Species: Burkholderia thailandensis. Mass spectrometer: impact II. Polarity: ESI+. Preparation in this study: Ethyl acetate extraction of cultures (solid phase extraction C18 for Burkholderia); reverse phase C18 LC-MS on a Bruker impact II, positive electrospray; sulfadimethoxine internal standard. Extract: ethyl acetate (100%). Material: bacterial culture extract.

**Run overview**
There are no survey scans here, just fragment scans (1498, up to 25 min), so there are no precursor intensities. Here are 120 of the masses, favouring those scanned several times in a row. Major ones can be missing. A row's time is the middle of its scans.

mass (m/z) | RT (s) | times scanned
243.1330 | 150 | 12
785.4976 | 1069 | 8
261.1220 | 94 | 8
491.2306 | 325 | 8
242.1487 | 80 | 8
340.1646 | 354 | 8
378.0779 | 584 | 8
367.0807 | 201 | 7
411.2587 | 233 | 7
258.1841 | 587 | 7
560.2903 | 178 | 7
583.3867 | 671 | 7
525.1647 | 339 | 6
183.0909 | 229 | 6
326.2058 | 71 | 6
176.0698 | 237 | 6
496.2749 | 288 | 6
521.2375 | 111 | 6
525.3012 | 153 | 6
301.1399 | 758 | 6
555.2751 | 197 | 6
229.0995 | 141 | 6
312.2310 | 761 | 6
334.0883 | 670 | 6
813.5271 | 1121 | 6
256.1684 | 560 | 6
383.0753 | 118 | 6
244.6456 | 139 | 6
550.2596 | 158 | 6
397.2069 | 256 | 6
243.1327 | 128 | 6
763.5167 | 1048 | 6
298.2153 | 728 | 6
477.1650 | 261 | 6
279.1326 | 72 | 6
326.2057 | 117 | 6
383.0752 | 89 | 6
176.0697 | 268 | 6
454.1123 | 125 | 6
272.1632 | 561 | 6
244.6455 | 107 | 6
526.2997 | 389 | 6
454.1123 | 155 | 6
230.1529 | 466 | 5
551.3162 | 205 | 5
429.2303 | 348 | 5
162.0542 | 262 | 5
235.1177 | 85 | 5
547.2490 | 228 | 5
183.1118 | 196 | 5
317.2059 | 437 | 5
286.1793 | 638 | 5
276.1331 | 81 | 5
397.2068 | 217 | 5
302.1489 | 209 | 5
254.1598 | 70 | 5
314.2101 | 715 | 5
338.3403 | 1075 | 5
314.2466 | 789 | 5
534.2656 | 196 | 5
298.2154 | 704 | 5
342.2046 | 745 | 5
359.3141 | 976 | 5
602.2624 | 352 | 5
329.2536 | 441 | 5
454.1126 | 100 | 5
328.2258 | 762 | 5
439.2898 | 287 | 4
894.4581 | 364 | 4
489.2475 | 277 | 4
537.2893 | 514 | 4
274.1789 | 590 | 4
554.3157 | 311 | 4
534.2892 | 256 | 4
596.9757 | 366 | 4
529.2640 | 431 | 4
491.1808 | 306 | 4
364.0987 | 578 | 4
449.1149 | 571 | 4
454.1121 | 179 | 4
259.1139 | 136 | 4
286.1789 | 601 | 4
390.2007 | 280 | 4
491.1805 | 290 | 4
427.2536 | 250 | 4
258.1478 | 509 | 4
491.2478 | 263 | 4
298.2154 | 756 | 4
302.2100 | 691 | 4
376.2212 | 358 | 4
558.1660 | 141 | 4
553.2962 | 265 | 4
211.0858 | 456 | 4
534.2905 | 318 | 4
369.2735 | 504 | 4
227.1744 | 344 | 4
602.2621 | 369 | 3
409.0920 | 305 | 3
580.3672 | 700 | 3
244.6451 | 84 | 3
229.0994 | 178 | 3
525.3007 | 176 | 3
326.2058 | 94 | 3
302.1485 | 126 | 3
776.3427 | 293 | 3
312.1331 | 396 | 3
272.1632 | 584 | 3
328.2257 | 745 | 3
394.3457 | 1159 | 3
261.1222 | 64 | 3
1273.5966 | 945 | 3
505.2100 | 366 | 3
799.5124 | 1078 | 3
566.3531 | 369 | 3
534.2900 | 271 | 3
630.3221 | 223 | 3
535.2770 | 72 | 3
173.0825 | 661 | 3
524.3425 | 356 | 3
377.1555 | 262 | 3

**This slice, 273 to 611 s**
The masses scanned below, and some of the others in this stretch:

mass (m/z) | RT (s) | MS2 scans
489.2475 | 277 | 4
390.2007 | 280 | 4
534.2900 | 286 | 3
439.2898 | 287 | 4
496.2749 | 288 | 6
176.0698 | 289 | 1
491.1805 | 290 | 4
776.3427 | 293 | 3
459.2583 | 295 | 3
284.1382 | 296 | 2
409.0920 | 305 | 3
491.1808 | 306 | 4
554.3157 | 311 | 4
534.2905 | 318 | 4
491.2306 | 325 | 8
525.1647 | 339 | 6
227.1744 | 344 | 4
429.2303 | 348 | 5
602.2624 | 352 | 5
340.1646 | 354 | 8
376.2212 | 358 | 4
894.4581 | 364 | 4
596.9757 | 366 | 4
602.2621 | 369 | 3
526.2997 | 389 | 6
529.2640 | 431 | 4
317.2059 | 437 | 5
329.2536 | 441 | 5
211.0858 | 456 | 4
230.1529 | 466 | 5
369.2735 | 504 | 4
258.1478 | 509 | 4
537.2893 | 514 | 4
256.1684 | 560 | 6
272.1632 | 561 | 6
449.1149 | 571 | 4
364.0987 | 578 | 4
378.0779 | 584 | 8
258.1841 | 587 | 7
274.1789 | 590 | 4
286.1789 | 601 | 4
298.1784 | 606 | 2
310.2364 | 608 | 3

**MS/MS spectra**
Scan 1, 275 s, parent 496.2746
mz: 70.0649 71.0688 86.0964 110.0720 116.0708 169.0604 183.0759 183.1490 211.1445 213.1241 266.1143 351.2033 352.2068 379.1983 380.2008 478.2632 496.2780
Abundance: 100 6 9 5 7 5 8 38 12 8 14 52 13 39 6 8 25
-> Ion C23H38N5O7+, likely [M+H]+ of C23H37N5O7; structure open. Estimated probability 0.92. Likely class: Polypeptides.
Fragment ions:
496.2780 C23H38N5O7+ (precursor)
379.1983 C18H27N4O5+
351.2033 C17H27N4O4+
266.1143 C12H16N3O4+
213.1241 C10H17N2O3+
211.1445 C11H19N2O2+
183.1490 C10H19N2O+
183.0759 C8H11N2O3+
169.0604 C7H9N2O3+
116.0708 C5H10NO2+
110.0720 C5H8N3+
86.0964 C5H12N+
70.0649 C4H8N+
Chance of each structure for C23H37N5O7 [M+H]+:
CCC(C)C(NC(=O)C1CCCN1C(=O)CNC(=O)C1CCC(=O)N1)C(=O)NC(C(=O)O)C(C)C (in silico) 8%
CC(C)CC(NC(=O)C1CCCN1C(=O)CNC(=O)C1CCC(=O)N1)C(=O)NC(C(=O)O)C(C)C (in silico) 6%
something else 86%

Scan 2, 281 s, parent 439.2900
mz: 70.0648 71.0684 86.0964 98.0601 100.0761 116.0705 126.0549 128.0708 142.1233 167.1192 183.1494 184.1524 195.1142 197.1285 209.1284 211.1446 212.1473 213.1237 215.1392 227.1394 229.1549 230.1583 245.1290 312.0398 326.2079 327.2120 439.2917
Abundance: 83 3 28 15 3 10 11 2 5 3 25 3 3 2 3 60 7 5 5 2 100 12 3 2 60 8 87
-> Ion C22H39N4O5+, likely [M+H]+ of C22H38N4O5; structure open. Estimated probability 0.98. Likely class: Polypeptides.
Fragment ions:
439.2917 C22H39N4O5+ (precursor)
326.2079 C16H28N3O4+
229.1549 C11H21N2O3+
215.1392 C10H19N2O3+
213.1237 C10H17N2O3+
211.1446 C11H19N2O2+
183.1494 C10H19N2O+
142.1233 C8H16NO+
126.0549 C6H8NO2+
116.0705 C5H10NO2+
98.0601 C5H8NO+
86.0964 C5H12N+
70.0648 C4H8N+
Chance of each structure for C22H38N4O5 [M+H]+:
CC(C)CC(N)C(=O)N1CCCC1C(=O)N1CCCC1C(=O)NC(CC(C)C)C(=O)O 4%
CCC(C)C(NC(=O)C1CCCN1C(=O)C1CCCN1C(=O)C(N)CC(C)C)C(=O)O (in silico) 4%
CCC(C)C(N)C(=O)N1CCCC1C(=O)N1CCCC1C(=O)NC(C(=O)O)C(C)CC (in silico) 3%
CCC(C)C(N)C(=O)N1CCCC1C(=O)N1CCCC1C(=O)NC(CC(C)C)C(=O)O (in silico) 3%
something else 86%

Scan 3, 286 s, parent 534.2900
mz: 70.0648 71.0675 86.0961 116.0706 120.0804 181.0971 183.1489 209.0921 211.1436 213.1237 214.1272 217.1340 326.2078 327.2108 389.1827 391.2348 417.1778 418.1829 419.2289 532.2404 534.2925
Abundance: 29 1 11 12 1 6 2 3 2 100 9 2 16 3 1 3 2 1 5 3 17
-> Ion C26H40N5O7+, likely [M+H]+ of C26H39N5O7; structure open. Estimated probability 0.97.
Fragment ions:
534.2925 C26H40N5O7+ (precursor)
419.2289 C21H31N4O5+
326.2078 C16H28N3O4+
213.1237 C10H17N2O3+
181.0971 C9H13N2O2+
116.0706 C5H10NO2+
86.0961 C5H12N+
70.0648 C4H8N+

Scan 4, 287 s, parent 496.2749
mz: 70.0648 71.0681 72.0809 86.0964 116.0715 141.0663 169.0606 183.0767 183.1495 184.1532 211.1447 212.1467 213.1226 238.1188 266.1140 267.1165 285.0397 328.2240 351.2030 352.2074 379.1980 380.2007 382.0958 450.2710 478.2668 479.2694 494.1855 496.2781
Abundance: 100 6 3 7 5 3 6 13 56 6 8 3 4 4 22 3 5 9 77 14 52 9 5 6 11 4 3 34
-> Ion C23H38N5O7+, likely [M+H]+ of C23H37N5O7; structure open. Estimated probability 0.91. Likely class: Polypeptides.
Fragment ions:
496.2781 C23H38N5O7+ (precursor)
478.2668 C23H36N5O6+ loss of H2O
450.2710 C22H36N5O5+ loss of CH2O2
379.1980 C18H27N4O5+
351.2030 C17H27N4O4+
328.2240 C16H30N3O4+
266.1140 C12H16N3O4+
213.1226 C10H17N2O3+
211.1447 C11H19N2O2+
183.1495 C10H19N2O+
183.0767 C8H11N2O3+
169.0606 C7H9N2O3+
116.0715 C5H10NO2+
86.0964 C5H12N+
70.0648 C4H8N+
Chance of each structure for C23H37N5O7 [M+H]+:
CCC(C)C(NC(=O)C1CCCN1C(=O)CNC(=O)C1CCC(=O)N1)C(=O)NC(C(=O)O)C(C)C (in silico) 8%
CC(C)CC(NC(=O)C1CCCN1C(=O)CNC(=O)C1CCC(=O)N1)C(=O)NC(C(=O)O)C(C)C (in silico) 6%
something else 86%

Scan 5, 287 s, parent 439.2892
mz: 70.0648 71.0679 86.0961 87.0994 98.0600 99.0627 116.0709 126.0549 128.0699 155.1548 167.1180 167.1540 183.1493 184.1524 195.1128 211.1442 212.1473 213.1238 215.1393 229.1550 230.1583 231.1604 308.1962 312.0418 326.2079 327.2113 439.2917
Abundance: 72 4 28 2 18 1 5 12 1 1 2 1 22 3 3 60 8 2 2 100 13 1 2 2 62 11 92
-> Ion C22H39N4O5+, likely [M+H]+ of C22H38N4O5; structure open. Estimated probability 0.98. Likely class: Polypeptides.
Fragment ions:
439.2917 C22H39N4O5+ (precursor)
326.2079 C16H28N3O4+
229.1550 C11H21N2O3+
211.1442 C11H19N2O2+
183.1493 C10H19N2O+
126.0549 C6H8NO2+
116.0709 C5H10NO2+
98.0600 C5H8NO+
86.0961 C5H12N+
70.0648 C4H8N+
Chance of each structure for C22H38N4O5 [M+H]+:
CC(C)CC(N)C(=O)N1CCCC1C(=O)N1CCCC1C(=O)NC(CC(C)C)C(=O)O 4%
CCC(C)C(NC(=O)C1CCCN1C(=O)C1CCCN1C(=O)C(N)CC(C)C)C(=O)O (in silico) 4%
CCC(C)C(N)C(=O)N1CCCC1C(=O)N1CCCC1C(=O)NC(C(=O)O)C(C)CC (in silico) 3%
CCC(C)C(N)C(=O)N1CCCC1C(=O)N1CCCC1C(=O)NC(CC(C)C)C(=O)O (in silico) 3%
something else 86%

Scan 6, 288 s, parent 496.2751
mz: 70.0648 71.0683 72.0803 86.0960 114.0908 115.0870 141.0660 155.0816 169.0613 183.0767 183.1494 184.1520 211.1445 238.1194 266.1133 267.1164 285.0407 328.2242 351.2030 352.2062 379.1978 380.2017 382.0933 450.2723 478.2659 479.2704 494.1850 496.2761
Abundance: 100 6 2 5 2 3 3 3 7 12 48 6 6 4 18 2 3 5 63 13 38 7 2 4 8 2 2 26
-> Ion C23H38N5O7+, likely [M+H]+ of C23H37N5O7; structure open. Estimated probability 0.92. Likely class: Polypeptides.
Fragment ions:
496.2761 C23H38N5O7+ (precursor)
478.2659 C23H36N5O6+ loss of H2O
450.2723 C22H36N5O5+ loss of CH2O2
379.1978 C18H27N4O5+
351.2030 C17H27N4O4+
266.1133 C12H16N3O4+
238.1194 C11H16N3O3+
211.1445 C11H19N2O2+
183.1494 C10H19N2O+
183.0767 C8H11N2O3+
169.0613 C7H9N2O3+
86.0960 C5H12N+
70.0648 C4H8N+
Chance of each structure for C23H37N5O7 [M+H]+:
CCC(C)C(NC(=O)C1CCCN1C(=O)CNC(=O)C1CCC(=O)N1)C(=O)NC(C(=O)O)C(C)C (in silico) 8%
CC(C)CC(NC(=O)C1CCCN1C(=O)CNC(=O)C1CCC(=O)N1)C(=O)NC(C(=O)O)C(C)C (in silico) 6%
something else 86%

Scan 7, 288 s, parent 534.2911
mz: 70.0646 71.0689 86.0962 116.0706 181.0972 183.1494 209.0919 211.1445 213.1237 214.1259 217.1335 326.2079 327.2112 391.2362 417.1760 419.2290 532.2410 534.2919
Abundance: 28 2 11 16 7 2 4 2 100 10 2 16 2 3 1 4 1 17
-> Ion C26H40N5O7+, likely [M+H]+ of C26H39N5O7; structure open. Estimated probability 0.97.
Fragment ions:
534.2919 C26H40N5O7+ (precursor)
326.2079 C16H28N3O4+
213.1237 C10H17N2O3+
181.0972 C9H13N2O2+
116.0706 C5H10NO2+
86.0962 C5H12N+
70.0646 C4H8N+

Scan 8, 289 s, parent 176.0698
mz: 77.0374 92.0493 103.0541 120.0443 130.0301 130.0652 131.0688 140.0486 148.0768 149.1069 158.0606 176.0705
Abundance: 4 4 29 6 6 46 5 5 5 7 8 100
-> Ion C10H10NO2+, likely [M+H]+ of C10H9NO2; structure open. Estimated probability 0.99. Likely class: Quinolines and derivatives.
Fragment ions:
176.0705 C10H10NO2+ (precursor)
158.0606 C10H8NO+ loss of H2O
140.0486 C10H6N+ loss of 2 H2O
130.0652 C9H8N+ loss of CH2O2
120.0443 C7H6NO+ loss of C3H4O
103.0541 C8H7+ loss of C2H3NO2
92.0493 C6H6N+ loss of C4H4O2
Chance of each structure for C10H9NO2 [M+H]+:
4-hydroxy-3-methyl-1H-quinolin-2-one, Cc1c(O)c2ccccc2[nH]c1=O 35%
7-hydroxy-8-methyl-1H-quinolin-2-one, Cc1c(O)ccc2ccc(=O)[nH]c12 3%
something else 62%

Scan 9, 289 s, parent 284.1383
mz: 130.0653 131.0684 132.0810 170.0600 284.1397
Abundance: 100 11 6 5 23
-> [M+H]+ of C16H17N3O2: cyclo(L-Trp-L-Pro), O=C1NC(Cc2c[nH]c3ccccc23)C(=O)N2CCCC12, or an isomer much like it. Estimated probability 0.98. Likely class: Carboxylic acids and derivatives.
Fragment ions:
284.1397 C16H18N3O2+ (precursor)
170.0600 C11H8NO+
132.0810 C9H10N+
130.0653 C9H8N+

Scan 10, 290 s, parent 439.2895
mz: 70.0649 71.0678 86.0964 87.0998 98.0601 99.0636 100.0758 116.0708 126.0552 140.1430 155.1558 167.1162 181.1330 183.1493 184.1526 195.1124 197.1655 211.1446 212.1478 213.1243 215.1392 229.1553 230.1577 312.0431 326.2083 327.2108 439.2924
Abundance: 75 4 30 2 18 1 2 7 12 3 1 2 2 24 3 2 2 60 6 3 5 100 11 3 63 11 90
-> Ion C22H39N4O5+, likely [M+H]+ of C22H38N4O5; structure open. Estimated probability 0.98. Likely class: Polypeptides.
Fragment ions:
439.2924 C22H39N4O5+ (precursor)
326.2083 C16H28N3O4+
229.1553 C11H21N2O3+
215.1392 C10H19N2O3+
211.1446 C11H19N2O2+
183.1493 C10H19N2O+
126.0552 C6H8NO2+
116.0708 C5H10NO2+
98.0601 C5H8NO+
86.0964 C5H12N+
70.0649 C4H8N+
Chance of each structure for C22H38N4O5 [M+H]+:
CC(C)CC(N)C(=O)N1CCCC1C(=O)N1CCCC1C(=O)NC(CC(C)C)C(=O)O 4%
CCC(C)C(NC(=O)C1CCCN1C(=O)C1CCCN1C(=O)C(N)CC(C)C)C(=O)O (in silico) 4%
CCC(C)C(N)C(=O)N1CCCC1C(=O)N1CCCC1C(=O)NC(C(=O)O)C(C)CC (in silico) 3%
CCC(C)C(N)C(=O)N1CCCC1C(=O)N1CCCC1C(=O)NC(CC(C)C)C(=O)O (in silico) 3%
something else 86%

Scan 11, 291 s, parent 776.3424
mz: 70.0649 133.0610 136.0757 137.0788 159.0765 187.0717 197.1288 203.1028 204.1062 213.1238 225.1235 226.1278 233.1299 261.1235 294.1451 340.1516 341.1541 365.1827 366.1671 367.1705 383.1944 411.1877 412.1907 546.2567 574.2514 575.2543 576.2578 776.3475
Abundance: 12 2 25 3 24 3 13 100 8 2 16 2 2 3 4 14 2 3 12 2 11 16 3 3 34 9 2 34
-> Ion C35H50N7O13+, likely [M+H]+ of C35H49N7O13; structure open. Estimated probability 0.96. Likely class: Polypeptides.
Fragment ions:
776.3475 C35H50N7O13+ (precursor)
225.1235 C11H17N2O3+
203.1028 C8H15N2O4+
197.1288 C10H17N2O2+
159.0765 C6H11N2O3+
136.0757 C8H10NO+
70.0649 C4H8N+
Chance of each structure for C35H49N7O13 [M+H]+:
CC(C)CC(NC(=O)C1CCC(=O)N1)C(=O)NC(CC(=O)O)C(=O)NC(C)C(=O)NC(Cc1ccc(O)cc1)C(=O)N1CCCC1C(=O)NC(CO)C(=O)O (in silico) 15%
something else 85%

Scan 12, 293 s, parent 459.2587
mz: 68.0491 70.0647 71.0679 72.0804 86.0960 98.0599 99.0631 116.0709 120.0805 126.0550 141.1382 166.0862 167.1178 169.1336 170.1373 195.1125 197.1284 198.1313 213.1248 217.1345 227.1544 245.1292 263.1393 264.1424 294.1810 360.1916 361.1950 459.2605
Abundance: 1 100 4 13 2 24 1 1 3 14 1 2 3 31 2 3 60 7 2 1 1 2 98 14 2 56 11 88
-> Ion C24H35N4O5+, likely [M+H]+ of C24H34N4O5; structure open. Estimated probability 1.00. Likely class: Polypeptides.
Fragment ions:
459.2605 C24H35N4O5+ (precursor)
360.1916 C19H26N3O4+ loss of C5H9NO
263.1393 C14H19N2O3+
197.1284 C10H17N2O2+
169.1336 C9H17N2O+
126.0550 C6H8NO2+
98.0599 C5H8NO+
72.0804 C4H10N+
70.0647 C4H8N+
Chance of each structure for C24H34N4O5 [M+H]+:
CC(C)C(N)C(=O)N1CCCC1C(=O)N1CCCC1C(=O)NC(Cc1ccccc1)C(=O)O (in silico) 22%
something else 78%

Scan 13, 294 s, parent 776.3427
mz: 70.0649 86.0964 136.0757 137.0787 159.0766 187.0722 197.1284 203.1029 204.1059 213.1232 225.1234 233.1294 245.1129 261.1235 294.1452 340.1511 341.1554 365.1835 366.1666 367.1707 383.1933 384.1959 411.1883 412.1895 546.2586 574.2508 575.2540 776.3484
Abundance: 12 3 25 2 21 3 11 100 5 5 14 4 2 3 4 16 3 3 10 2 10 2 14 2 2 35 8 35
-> Ion C35H50N7O13+, likely [M+H]+ of C35H49N7O13; structure open. Estimated probability 0.96. Likely class: Polypeptides.
Fragment ions:
776.3484 C35H50N7O13+ (precursor)
411.1883 C18H27N4O7+
383.1933 C17H27N4O6+
225.1234 C11H17N2O3+
213.1232 C10H17N2O3+
203.1029 C8H15N2O4+
197.1284 C10H17N2O2+
159.0766 C6H11N2O3+
136.0757 C8H10NO+
70.0649 C4H8N+
Chance of each structure for C35H49N7O13 [M+H]+:
CC(C)CC(NC(=O)C1CCC(=O)N1)C(=O)NC(CC(=O)O)C(=O)NC(C)C(=O)NC(Cc1ccc(O)cc1)C(=O)N1CCCC1C(=O)NC(CO)C(=O)O (in silico) 15%
something else 85%

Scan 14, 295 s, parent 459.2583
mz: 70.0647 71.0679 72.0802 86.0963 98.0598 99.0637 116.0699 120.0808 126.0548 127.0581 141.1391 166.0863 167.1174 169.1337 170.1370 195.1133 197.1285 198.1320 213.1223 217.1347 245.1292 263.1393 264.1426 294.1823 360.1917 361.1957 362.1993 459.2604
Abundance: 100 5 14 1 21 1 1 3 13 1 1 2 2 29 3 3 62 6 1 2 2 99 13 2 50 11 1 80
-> Ion C24H35N4O5+, likely [M+H]+ of C24H34N4O5; structure open. Estimated probability 1.00. Likely class: Polypeptides.
Fragment ions:
459.2604 C24H35N4O5+ (precursor)
360.1917 C19H26N3O4+ loss of C5H9NO
263.1393 C14H19N2O3+
197.1285 C10H17N2O2+
169.1337 C9H17N2O+
126.0548 C6H8NO2+
98.0598 C5H8NO+
72.0802 C4H10N+
70.0647 C4H8N+
Chance of each structure for C24H34N4O5 [M+H]+:
CC(C)C(N)C(=O)N1CCCC1C(=O)N1CCCC1C(=O)NC(Cc1ccccc1)C(=O)O (in silico) 22%
something else 78%

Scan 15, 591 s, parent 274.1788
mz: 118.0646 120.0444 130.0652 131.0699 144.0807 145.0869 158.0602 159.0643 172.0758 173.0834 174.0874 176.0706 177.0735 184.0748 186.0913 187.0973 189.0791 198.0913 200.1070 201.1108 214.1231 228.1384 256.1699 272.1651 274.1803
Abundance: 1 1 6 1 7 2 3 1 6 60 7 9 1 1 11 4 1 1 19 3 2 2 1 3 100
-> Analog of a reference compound (CCCCCCCCCc1c(C)c(O)c2ccccc2[n+]1[O-]); mass difference -28.0313, -C2H4. Likely C17H23NO2, observed as [M+H]+.
Fragment ions:
274.1803 C17H24NO2+ (precursor)
256.1699 C17H22NO+ loss of H2O
228.1384 C15H18NO+ loss of C2H6O
214.1231 C14H16NO+ loss of C3H8O
200.1070 C13H14NO+ loss of C4H10O
186.0913 C12H12NO+ loss of C5H12O
176.0706 C10H10NO2+ loss of C7H14
173.0834 C11H11NO+•
172.0758 C11H10NO+
158.0602 C10H8NO+
144.0807 C10H10N+
130.0652 C9H8N+
120.0444 C7H6NO+
118.0646 C8H8N+

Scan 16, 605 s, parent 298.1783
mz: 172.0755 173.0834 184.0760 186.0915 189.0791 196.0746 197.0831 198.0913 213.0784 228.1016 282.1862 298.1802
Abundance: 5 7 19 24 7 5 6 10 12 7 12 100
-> Formula only (level 4): C19H23NO2, [M+H]+.
Fragment ions:
298.1802 C19H24NO2+ (precursor)
228.1016 C14H14NO2+ loss of C5H10
213.0784 C13H11NO2+•
198.0913 C13H12NO+
197.0831 C13H11NO+•
189.0791 C11H11NO2+•
186.0915 C12H12NO+
184.0760 C12H10NO+
173.0834 C11H11NO+•
172.0755 C11H10NO+

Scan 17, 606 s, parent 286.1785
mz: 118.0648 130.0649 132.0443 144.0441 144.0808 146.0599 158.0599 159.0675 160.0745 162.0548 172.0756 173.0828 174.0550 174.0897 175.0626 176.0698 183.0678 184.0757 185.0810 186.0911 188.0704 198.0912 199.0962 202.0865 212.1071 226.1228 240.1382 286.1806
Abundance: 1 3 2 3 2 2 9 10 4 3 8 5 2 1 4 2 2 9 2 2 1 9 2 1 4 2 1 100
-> Level 2: C18H23NO2 | [M+H]+ | CCCCCC=CCc1c(C)c(O)c2ccccc2[n+]1[O-].
Fragment ions:
286.1806 C18H24NO2+ (precursor)
240.1382 C16H18NO+ loss of C2H6O
226.1228 C15H16NO+ loss of C3H8O
212.1071 C14H14NO+ loss of C4H10O
202.0865 C12H12NO2+ loss of C6H12
198.0912 C13H12NO+ loss of C5H12O
188.0704 C11H10NO2+ (piece *Cc1c(C)c(O)c2ccccc2[n+]1[O-])
186.0911 C12H12NO+
184.0757 C12H10NO+
183.0678 C12H9NO+•
176.0698 C10H10NO2+ (piece *c1c(C)c(O)c2ccccc2[n+]1[O-])
175.0626 C10H9NO2+•
174.0550 C10H8NO2+ (piece *c1c(C)c(O)c2ccccc2[n+]1[O-])
173.0828 C11H11NO+•
172.0756 C11H10NO+
162.0548 C9H8NO2+
159.0675 C10H9NO+•
158.0599 C10H8NO+
146.0599 C9H8NO+
144.0808 C10H10N+
144.0441 C9H6NO+
132.0443 C8H6NO+
130.0649 C9H8N+
118.0648 C8H8N+

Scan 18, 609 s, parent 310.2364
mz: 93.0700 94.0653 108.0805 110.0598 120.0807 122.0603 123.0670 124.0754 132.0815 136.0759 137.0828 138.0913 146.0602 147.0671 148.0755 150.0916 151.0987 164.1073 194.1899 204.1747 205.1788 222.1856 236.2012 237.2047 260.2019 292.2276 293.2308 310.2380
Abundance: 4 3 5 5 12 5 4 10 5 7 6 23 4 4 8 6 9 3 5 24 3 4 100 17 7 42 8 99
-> Ion formula C18H32NO3+; adduct and structure open. Estimated probability 0.99.
Fragment ions:
310.2380 C18H32NO3+ (precursor)
292.2276 C18H30NO2+ loss of H2O
260.2019 C17H26NO+
236.2012 C15H26NO+ loss of C3H6O2
204.1747 C14H22N+
194.1899 C13H24N+
150.0916 C9H12NO+
148.0755 C9H10NO+
138.0913 C8H12NO+
136.0759 C8H10NO+
132.0815 C9H10N+
124.0754 C7H10NO+
122.0603 C7H8NO+
120.0807 C8H10N+
110.0598 C6H8NO+
108.0805 C7H10N+
93.0700 C7H9+

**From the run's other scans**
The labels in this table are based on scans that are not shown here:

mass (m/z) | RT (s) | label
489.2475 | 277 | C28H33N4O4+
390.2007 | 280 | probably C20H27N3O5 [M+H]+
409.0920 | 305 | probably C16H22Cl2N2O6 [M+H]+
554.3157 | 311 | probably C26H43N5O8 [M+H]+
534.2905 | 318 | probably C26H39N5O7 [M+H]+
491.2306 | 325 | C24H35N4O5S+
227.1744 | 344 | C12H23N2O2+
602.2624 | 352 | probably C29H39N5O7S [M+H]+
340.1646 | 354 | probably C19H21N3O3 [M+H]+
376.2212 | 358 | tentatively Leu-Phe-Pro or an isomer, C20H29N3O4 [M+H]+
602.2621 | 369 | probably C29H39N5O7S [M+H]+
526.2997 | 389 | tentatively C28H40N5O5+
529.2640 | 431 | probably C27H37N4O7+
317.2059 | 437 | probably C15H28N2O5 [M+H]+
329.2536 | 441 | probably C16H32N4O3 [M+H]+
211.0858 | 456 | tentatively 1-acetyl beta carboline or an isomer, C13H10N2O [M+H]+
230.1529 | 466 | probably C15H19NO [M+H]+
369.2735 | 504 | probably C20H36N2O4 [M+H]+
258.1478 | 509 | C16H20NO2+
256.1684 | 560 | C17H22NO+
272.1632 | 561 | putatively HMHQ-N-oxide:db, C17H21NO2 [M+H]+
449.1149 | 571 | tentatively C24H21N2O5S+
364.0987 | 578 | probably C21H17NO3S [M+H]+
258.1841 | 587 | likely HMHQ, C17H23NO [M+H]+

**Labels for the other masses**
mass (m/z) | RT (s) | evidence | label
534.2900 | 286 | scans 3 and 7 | probably C26H39N5O7 [M+H]+
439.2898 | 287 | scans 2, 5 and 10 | probably C22H38N4O5 [M+H]+
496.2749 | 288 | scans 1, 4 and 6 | probably C23H37N5O7 [M+H]+
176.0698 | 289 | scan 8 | probably C10H9NO2 [M+H]+
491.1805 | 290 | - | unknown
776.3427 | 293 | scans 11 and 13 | probably C35H49N7O13 [M+H]+
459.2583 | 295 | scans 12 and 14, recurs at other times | probably C24H34N4O5 [M+H]+ (perhaps background, or a peak's tail)
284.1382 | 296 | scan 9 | cyclo(L-Trp-L-Pro) or an isomer, C16H17N3O2 [M+H]+
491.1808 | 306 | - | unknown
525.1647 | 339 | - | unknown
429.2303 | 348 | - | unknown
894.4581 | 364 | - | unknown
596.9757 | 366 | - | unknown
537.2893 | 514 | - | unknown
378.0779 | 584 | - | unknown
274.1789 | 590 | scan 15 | probably C17H23NO2 [M+H]+
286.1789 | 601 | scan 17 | putatively CCCCCC=CCc1c(C)c(O)c2ccccc2[n+]1[O-], C18H23NO2 [M+H]+
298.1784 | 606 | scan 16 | probably C19H23NO2 [M+H]+
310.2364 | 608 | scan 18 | C18H32NO3+